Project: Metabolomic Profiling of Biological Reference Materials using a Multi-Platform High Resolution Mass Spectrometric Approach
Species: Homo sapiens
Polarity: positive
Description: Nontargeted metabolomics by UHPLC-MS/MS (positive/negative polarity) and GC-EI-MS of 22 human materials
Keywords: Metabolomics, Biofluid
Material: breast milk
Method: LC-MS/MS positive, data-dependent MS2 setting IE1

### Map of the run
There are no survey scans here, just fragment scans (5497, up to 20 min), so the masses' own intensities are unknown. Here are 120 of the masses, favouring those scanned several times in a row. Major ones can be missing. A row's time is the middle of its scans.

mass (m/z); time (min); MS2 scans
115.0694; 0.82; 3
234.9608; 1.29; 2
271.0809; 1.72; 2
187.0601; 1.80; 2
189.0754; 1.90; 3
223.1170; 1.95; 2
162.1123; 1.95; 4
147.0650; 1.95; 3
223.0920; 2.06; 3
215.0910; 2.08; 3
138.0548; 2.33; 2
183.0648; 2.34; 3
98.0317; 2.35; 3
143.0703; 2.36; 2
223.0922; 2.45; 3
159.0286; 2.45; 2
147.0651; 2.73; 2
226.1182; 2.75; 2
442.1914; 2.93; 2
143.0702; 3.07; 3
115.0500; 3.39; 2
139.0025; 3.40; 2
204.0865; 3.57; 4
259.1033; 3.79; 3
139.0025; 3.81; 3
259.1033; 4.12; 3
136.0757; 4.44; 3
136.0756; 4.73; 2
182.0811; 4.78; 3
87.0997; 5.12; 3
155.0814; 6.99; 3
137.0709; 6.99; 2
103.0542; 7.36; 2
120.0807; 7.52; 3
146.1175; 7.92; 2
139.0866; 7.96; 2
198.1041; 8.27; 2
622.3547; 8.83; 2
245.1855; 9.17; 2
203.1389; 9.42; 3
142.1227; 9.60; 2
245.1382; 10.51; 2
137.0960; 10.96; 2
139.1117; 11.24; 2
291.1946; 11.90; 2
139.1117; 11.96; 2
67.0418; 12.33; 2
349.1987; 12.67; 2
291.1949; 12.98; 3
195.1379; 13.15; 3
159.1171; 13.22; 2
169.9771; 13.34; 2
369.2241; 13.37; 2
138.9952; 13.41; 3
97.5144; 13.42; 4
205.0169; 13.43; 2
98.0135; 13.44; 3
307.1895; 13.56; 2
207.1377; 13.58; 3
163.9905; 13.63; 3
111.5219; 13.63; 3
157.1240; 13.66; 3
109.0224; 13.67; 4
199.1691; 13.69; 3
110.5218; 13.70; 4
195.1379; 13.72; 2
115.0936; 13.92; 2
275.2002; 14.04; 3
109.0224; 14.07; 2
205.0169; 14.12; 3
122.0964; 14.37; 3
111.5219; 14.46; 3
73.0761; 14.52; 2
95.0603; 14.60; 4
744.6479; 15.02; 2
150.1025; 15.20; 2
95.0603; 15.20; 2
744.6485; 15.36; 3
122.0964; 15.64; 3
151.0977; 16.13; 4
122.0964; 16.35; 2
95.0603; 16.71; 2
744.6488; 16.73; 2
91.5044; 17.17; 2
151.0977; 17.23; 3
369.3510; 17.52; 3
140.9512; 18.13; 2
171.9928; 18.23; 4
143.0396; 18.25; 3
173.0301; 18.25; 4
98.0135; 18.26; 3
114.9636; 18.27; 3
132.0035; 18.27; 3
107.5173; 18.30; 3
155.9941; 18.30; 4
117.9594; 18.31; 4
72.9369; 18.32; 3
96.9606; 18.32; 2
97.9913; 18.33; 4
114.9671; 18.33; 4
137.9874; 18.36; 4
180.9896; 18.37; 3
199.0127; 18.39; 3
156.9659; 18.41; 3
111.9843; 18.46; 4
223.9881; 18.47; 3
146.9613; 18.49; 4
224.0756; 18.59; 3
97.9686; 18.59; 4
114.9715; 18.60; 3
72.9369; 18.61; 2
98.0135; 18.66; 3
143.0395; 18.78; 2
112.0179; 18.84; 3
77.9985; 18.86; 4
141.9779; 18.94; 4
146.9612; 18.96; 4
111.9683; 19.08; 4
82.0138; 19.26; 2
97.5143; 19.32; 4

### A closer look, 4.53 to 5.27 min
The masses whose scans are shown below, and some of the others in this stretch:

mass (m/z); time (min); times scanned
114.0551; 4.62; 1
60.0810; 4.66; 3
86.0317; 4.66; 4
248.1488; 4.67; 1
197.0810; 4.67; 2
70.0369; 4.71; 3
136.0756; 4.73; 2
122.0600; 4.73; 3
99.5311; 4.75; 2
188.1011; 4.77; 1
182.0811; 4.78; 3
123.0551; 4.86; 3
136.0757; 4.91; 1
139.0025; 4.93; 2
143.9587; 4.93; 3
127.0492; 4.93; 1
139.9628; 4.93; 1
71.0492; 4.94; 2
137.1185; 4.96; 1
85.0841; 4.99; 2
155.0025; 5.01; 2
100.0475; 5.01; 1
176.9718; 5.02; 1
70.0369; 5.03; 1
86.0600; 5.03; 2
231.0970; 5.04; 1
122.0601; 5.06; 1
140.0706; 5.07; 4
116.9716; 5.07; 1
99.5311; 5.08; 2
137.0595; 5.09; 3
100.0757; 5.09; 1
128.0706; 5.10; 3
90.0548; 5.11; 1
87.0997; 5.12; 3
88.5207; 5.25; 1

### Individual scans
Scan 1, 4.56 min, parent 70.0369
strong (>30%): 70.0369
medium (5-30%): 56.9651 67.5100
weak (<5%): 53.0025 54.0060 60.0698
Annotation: Ion formula probably C4H5O+. What was isolated is the M+1 isotope of that ion.

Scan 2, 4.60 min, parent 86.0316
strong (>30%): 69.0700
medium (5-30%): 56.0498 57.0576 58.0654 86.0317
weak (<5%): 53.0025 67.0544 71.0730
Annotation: Ion formula C4H5O2+; adduct and structure open. What was isolated is the M+1 isotope of that ion.

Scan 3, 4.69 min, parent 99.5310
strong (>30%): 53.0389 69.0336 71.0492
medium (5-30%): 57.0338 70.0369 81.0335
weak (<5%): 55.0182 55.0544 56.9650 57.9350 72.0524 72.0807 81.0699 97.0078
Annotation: Formula: undetermined. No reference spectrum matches.

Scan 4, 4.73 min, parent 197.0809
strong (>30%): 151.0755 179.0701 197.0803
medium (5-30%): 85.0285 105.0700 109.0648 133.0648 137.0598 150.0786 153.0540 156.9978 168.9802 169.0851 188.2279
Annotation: Ion C10H13O4+, likely [M+H]+ of C10H12O4; structure open. Confidence 0.72.
Peaks:
  85.0285 = C4H5O2+
  105.0700 = C8H9+
  109.0648 = C7H9O+
  133.0648 = C9H9O+
  137.0598 = C8H9O2+
  151.0755 = C9H11O2+
  153.0540 = C8H9O3+
  169.0851 = C9H13O3+
  179.0701 = C10H11O3+
  197.0803 = C10H13O4+ precursor

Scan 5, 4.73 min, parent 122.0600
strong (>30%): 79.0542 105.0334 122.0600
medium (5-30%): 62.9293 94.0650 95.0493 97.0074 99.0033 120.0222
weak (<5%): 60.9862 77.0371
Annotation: Tentatively Benzamide, NC(=O)c1ccccc1 or a related isomer (C7H7NO, [M+H]+). Confidence 0.66. Likely class: Benzene and substituted derivatives.
Possible structures for C7H7NO [M+H]+ (probability):
  Benzamide, NC(=O)c1ccccc1: 34%
  4-azatricyclo[3.3.0.02,8]oct-6-en-3-one, O=C1NC2C=CC3C1C23: 17%
  2-azabicyclo[2.2.2]octa-5,7-dien-3-one, O=C1NC2C=CC1C=C2: 7%
  5-isocyanatocyclohexa-1,3-diene, O=C=NC1C=CC=CC1: 3%
  not listed: 39%
Peaks:
  79.0542 = C6H7+
  94.0650 = C6H8N+
  95.0493 = C6H7O+
  105.0334 = C7H5O+
  122.0600 = C7H8NO+ precursor

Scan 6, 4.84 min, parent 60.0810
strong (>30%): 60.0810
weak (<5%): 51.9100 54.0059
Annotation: Ion formula probably C3H10N+. Possibly formed in the source.

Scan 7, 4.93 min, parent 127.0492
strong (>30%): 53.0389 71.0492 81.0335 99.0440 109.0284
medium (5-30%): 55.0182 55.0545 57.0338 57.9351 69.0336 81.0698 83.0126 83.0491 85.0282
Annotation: By mass alone: 99.0440 C5H7O2+, 85.0282 C4H5O2+, 83.0491 C5H7O+, 83.0126 C4H3O2+, 81.0335 C5H5O+, 71.0492 C4H7O+, 69.0336 C4H5O+, 57.0338 C3H5O+, 55.0545 C4H7+, 55.0182 C3H3O+, 53.0389 C4H5+. Formula: undetermined. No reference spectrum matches.

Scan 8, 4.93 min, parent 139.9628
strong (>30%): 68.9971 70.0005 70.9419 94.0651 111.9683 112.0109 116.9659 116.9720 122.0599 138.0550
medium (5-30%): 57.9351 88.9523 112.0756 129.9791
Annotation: Reads as inorganic or metal-containing ion. This scan alone may not settle the call. Confidence 0.74.

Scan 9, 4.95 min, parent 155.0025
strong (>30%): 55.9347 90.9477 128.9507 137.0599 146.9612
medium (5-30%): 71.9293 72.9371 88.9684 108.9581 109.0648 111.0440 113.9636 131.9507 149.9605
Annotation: Reads as inorganic or metal-containing ion. Confidence 0.80.

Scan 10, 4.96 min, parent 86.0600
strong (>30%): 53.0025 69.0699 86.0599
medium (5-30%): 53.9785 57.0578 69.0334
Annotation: Ion formula C4H8NO+; adduct and structure open. This scan alone may not settle the call.

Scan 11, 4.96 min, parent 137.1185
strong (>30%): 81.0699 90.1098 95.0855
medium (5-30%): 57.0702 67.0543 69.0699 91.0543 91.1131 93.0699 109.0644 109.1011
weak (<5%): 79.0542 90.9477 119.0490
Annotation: By mass alone: 109.1011 C8H13+, 95.0855 C7H11+, 93.0699 C7H9+, 81.0699 C6H9+, 69.0699 C5H9+, 67.0543 C5H7+. Formula: undetermined. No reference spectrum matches.

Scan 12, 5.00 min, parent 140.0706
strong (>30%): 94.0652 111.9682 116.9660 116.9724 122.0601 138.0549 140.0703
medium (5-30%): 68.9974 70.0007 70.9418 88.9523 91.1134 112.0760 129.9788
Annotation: Ion formula C7H10NO2+; adduct and structure open. Possibly formed in the source.

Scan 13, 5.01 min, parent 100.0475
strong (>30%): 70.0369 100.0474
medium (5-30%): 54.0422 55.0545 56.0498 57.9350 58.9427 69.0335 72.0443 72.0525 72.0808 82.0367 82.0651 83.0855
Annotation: Ion formula probably C5H7O2+. What was isolated is the M+1 isotope of that ion.

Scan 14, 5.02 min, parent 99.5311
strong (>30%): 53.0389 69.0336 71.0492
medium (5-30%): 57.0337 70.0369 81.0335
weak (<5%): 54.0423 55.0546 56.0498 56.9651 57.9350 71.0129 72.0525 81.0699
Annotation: Formula: undetermined. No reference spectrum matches.

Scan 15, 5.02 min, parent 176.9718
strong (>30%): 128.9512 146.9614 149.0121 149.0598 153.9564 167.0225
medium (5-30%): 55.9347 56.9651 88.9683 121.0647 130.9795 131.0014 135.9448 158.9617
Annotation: Reads as inorganic or metal-containing ion. Confidence 0.80.

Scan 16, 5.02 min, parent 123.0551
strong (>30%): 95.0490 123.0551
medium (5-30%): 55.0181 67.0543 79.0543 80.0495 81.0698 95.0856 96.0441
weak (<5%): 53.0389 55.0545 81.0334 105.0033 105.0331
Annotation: Ion formula C6H7N2O+; adduct and structure open.

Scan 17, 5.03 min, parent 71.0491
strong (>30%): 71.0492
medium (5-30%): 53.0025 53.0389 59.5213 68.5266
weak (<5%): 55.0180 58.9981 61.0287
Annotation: Ion formula probably C4H7O+.

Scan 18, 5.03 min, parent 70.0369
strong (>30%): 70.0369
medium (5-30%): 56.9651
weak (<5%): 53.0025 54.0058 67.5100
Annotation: Ion formula probably C4H5O+. What was isolated is the M+1 isotope of that ion.

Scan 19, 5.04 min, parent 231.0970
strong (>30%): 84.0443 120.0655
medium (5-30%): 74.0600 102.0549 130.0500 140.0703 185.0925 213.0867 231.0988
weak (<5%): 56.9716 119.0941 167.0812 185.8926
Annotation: Ion formula C9H15N2O5+; adduct and structure open. Confidence 1.00. Likely class: Carboxylic acids and derivatives.
Possible structures (probability):
  CC(O)C(NC(=O)C1CCC(=O)N1)C(=O)O as [M+H]+: 25%
  Glu-Thr, CC(O)C(NC(=O)C(N)CCC(=O)O)C(=O)O as [M+H-H2O]+: 20%
  gamma-glutamylthreonine, CC(O)C(NC(=O)CCC(N)C(=O)O)C(=O)O as [M+H-H2O]+: 4%
  not listed: 51%
Peaks:
  74.0600 = C3H8NO+
  84.0443 = C4H6NO+
  102.0549 = C4H8NO2+
  120.0655 = C4H10NO3+
  130.0500 = C5H8NO3+
  140.0703 = C7H10NO2+
  167.0812 = C8H11N2O2+
  185.0925 = C8H13N2O3+
  213.0867 = C9H13N2O4+
  231.0988 = C9H15N2O5+ precursor

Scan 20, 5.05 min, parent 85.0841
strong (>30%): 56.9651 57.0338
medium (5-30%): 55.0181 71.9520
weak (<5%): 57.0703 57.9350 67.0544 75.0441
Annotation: Ion formula probably C5H10N+. What was isolated is the M+1 isotope of that ion.

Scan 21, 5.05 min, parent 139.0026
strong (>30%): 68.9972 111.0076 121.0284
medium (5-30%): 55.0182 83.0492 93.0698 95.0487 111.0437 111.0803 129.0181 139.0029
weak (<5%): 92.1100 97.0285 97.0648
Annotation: Ion formula probably C6H3O4+. This scan alone may not settle the call. Confidence 0.72.
Peaks:
  55.0182 = C3H3O+
  68.9972 = C3HO2+
  111.0076 = C5H3O3+
  139.0029 = C6H3O4+ precursor

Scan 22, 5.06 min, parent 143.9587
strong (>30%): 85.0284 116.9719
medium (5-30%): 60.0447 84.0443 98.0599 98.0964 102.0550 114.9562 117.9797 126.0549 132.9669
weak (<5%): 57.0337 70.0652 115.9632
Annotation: Reads as inorganic or metal-containing ion. Confidence 0.80.

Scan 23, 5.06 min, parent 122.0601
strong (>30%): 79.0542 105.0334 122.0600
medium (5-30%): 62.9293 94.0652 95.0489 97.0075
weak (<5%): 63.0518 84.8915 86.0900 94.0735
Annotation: Tentatively Benzamide, NC(=O)c1ccccc1 or a related isomer (C7H7NO, [M+H]+). Confidence 0.65. Likely class: Benzene and substituted derivatives.
Possible structures for C7H7NO [M+H]+ (probability):
  Benzamide, NC(=O)c1ccccc1: 34%
  4-azatricyclo[3.3.0.02,8]oct-6-en-3-one, O=C1NC2C=CC3C1C23: 17%
  2-azabicyclo[2.2.2]octa-5,7-dien-3-one, O=C1NC2C=CC1C=C2: 7%
  5-isocyanatocyclohexa-1,3-diene, O=C=NC1C=CC=CC1: 3%
  not listed: 39%
Peaks:
  79.0542 = C6H7+
  94.0652 = C6H8N+
  95.0489 = C6H7O+
  105.0334 = C7H5O+
  122.0600 = C7H8NO+ precursor

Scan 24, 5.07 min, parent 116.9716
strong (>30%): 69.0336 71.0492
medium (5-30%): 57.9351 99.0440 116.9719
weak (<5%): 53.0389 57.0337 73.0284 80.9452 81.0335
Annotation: Formula: undetermined. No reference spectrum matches.

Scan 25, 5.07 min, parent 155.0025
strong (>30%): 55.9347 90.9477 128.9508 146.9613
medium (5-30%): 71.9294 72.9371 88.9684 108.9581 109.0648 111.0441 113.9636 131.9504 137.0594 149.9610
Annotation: Reads as inorganic or metal-containing ion. Confidence 0.80.

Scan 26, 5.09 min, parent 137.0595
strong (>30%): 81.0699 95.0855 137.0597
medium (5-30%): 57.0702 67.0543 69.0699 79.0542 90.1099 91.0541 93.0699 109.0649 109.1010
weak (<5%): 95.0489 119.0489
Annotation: Ion formula C8H9O2+; adduct and structure open.

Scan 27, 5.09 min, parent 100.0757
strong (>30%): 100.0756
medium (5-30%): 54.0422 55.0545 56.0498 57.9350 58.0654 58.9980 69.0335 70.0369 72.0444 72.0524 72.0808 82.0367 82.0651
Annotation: Ion formula C5H10NO+; adduct and structure open.

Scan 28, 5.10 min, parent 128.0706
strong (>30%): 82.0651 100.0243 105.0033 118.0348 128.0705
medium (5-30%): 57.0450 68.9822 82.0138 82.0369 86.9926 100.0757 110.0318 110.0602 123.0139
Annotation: Ion formula C6H10NO2+; adduct and structure open.

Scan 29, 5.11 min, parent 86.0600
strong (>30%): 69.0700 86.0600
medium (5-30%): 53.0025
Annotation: Ion formula C4H8NO+; adduct and structure open. This scan alone may not settle the call.

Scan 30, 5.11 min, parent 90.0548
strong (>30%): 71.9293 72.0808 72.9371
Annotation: Ion formula probably C3H8NO2+. Much of the strong signal is not assigned to this ion.

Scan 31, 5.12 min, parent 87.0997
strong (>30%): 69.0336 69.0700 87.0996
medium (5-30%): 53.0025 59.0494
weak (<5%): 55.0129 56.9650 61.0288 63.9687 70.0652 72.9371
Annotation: Ion formula C5H12N+; adduct and structure open. What was isolated is the M+1 isotope of that ion. Confidence 0.93.

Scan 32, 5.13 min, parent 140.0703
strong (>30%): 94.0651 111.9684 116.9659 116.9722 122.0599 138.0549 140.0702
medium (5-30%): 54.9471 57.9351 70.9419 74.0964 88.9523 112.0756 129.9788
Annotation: Ion formula C7H10NO2+; adduct and structure open.

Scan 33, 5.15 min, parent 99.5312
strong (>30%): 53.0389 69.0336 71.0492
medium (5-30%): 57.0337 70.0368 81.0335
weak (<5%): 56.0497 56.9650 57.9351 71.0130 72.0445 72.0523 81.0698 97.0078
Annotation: Formula: undetermined. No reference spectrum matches.

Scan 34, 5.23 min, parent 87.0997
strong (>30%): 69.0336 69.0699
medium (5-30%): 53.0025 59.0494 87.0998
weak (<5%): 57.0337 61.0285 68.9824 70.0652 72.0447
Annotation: Ion formula C5H12N+; adduct and structure open. What was isolated is the M+1 isotope of that ion. Confidence 0.90.

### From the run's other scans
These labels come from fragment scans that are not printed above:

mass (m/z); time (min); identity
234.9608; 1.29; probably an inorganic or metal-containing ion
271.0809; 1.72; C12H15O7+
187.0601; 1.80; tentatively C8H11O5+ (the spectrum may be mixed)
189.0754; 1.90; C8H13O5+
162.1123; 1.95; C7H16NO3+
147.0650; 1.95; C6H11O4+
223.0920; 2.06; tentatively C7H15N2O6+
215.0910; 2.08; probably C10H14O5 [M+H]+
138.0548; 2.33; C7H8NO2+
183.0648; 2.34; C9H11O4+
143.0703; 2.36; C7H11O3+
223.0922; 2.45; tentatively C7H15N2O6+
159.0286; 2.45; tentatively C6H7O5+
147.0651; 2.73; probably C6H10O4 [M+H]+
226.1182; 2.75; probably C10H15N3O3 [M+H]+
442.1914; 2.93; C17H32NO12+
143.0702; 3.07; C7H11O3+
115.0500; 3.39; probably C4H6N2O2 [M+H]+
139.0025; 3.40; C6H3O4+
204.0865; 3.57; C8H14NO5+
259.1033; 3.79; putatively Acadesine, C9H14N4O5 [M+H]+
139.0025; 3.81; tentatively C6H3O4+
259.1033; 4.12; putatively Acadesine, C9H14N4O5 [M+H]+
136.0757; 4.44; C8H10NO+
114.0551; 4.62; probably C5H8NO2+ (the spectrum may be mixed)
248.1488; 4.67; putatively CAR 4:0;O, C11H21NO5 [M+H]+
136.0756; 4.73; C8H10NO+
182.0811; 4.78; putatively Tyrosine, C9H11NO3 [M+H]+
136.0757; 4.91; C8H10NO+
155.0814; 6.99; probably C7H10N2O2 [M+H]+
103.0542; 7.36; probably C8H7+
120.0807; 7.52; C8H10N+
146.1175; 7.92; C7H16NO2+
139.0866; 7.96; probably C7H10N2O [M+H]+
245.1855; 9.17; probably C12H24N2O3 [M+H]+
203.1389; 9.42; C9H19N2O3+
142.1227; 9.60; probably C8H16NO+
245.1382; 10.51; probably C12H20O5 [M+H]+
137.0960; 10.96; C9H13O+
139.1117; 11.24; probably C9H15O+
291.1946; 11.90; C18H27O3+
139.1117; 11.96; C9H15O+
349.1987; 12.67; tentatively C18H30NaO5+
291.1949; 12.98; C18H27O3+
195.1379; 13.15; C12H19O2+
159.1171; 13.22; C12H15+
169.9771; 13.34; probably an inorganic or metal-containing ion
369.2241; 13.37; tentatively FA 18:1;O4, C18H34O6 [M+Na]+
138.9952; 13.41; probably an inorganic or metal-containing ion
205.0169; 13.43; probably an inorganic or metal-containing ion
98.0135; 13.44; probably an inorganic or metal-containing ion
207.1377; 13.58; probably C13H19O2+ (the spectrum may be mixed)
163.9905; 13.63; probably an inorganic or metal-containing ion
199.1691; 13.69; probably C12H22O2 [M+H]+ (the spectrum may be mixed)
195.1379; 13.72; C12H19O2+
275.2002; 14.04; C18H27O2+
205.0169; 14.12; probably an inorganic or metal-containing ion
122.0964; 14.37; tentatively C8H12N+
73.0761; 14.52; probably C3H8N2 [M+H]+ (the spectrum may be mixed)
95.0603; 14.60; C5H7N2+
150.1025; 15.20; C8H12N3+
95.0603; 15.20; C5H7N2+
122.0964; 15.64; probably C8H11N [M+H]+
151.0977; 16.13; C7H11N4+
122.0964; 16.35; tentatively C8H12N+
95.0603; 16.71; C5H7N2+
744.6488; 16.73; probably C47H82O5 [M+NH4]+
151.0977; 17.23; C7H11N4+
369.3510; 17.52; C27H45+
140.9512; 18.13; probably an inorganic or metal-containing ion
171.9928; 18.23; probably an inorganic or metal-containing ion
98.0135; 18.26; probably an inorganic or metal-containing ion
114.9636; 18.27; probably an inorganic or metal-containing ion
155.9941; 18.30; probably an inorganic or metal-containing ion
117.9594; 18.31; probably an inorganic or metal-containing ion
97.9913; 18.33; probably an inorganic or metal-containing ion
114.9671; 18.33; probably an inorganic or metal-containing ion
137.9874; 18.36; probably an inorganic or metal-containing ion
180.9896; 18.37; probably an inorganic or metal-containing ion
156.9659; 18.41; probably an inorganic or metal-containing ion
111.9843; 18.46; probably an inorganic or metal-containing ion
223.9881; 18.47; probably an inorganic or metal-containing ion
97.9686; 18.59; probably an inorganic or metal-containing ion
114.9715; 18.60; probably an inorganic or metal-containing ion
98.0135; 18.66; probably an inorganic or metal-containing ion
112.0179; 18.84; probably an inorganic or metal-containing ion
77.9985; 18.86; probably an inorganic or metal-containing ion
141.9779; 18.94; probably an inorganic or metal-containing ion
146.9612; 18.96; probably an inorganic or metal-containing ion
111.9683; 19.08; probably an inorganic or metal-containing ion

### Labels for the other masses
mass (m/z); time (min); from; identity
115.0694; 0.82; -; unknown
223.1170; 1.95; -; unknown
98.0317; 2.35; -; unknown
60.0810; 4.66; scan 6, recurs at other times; tentatively C3H10N+ (perhaps background, or a peak's tail)
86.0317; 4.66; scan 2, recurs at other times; perhaps an isotope peak of C4H5O2+ (perhaps background, or a peak's tail)
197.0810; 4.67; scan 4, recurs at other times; probably C10H12O4 [M+H]+ (perhaps background, or a peak's tail)
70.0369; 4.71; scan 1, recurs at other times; perhaps an isotope peak of C4H5O+ (perhaps background, or a peak's tail)
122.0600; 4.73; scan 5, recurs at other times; tentatively Benzamide or an isomer, C7H7NO [M+H]+ (perhaps background, or a peak's tail)
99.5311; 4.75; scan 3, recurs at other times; unknown (perhaps background, or a peak's tail)
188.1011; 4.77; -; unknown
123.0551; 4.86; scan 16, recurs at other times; probably C6H7N2O+ (perhaps background, or a peak's tail)
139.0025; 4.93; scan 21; tentatively C6H3O4+
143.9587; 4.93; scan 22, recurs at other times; probably an inorganic or metal-containing ion (perhaps background, or a peak's tail)
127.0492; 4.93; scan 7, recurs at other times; unknown (perhaps background, or a peak's tail)
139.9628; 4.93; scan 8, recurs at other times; probably an inorganic or metal-containing ion (perhaps background, or a peak's tail)
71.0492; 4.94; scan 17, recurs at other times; tentatively C4H7O+ (perhaps background, or a peak's tail)
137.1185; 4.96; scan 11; unknown
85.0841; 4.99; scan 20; perhaps an isotope peak of C5H10N+
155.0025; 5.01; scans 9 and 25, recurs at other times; probably an inorganic or metal-containing ion (perhaps background, or a peak's tail)
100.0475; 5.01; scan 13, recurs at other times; perhaps an isotope peak of C5H7O2+ (perhaps background, or a peak's tail)
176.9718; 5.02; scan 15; probably an inorganic or metal-containing ion
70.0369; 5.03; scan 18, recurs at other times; perhaps an isotope peak of C4H5O+ (perhaps background, or a peak's tail)
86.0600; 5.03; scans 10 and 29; probably C4H8NO+
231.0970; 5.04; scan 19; C9H15N2O5+
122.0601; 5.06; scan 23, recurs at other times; tentatively Benzamide or an isomer, C7H7NO [M+H]+ (perhaps background, or a peak's tail)
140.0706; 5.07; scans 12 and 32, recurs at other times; probably C7H10NO2+ (perhaps background, or a peak's tail)
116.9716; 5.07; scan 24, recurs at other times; unknown (perhaps background, or a peak's tail)
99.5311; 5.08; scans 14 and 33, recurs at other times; unknown (perhaps background, or a peak's tail)
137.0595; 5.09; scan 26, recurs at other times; probably C8H9O2+ (perhaps background, or a peak's tail)
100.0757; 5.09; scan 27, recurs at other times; probably C5H10NO+ (perhaps background, or a peak's tail)
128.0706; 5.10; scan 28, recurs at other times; probably C6H10NO2+ (perhaps background, or a peak's tail)
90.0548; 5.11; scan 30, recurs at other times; tentatively C3H8NO2+ (the spectrum may be mixed) (perhaps background, or a peak's tail)
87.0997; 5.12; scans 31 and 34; perhaps an isotope peak of C5H12N+
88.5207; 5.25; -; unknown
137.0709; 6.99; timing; probably [M+H-H2O]+ of the molecule that gives 155.0814 (C7H10N2O2)
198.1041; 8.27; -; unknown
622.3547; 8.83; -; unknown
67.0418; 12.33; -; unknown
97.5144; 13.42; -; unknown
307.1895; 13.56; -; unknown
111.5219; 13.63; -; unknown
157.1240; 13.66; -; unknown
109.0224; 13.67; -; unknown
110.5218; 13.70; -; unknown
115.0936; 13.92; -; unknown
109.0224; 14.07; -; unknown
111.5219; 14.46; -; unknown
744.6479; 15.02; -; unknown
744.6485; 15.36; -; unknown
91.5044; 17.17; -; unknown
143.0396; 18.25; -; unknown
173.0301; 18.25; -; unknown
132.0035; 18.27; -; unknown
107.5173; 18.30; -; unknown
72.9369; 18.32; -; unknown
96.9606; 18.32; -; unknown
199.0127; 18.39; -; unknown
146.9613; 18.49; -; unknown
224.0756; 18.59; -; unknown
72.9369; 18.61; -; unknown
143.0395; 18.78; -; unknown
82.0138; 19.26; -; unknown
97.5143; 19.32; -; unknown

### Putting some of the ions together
- At 6.99 min, 2 masses probably come from one molecule, C7H10N2O2: 155.0814 [M+H]+ and 137.0709 [M+H-H2O]+.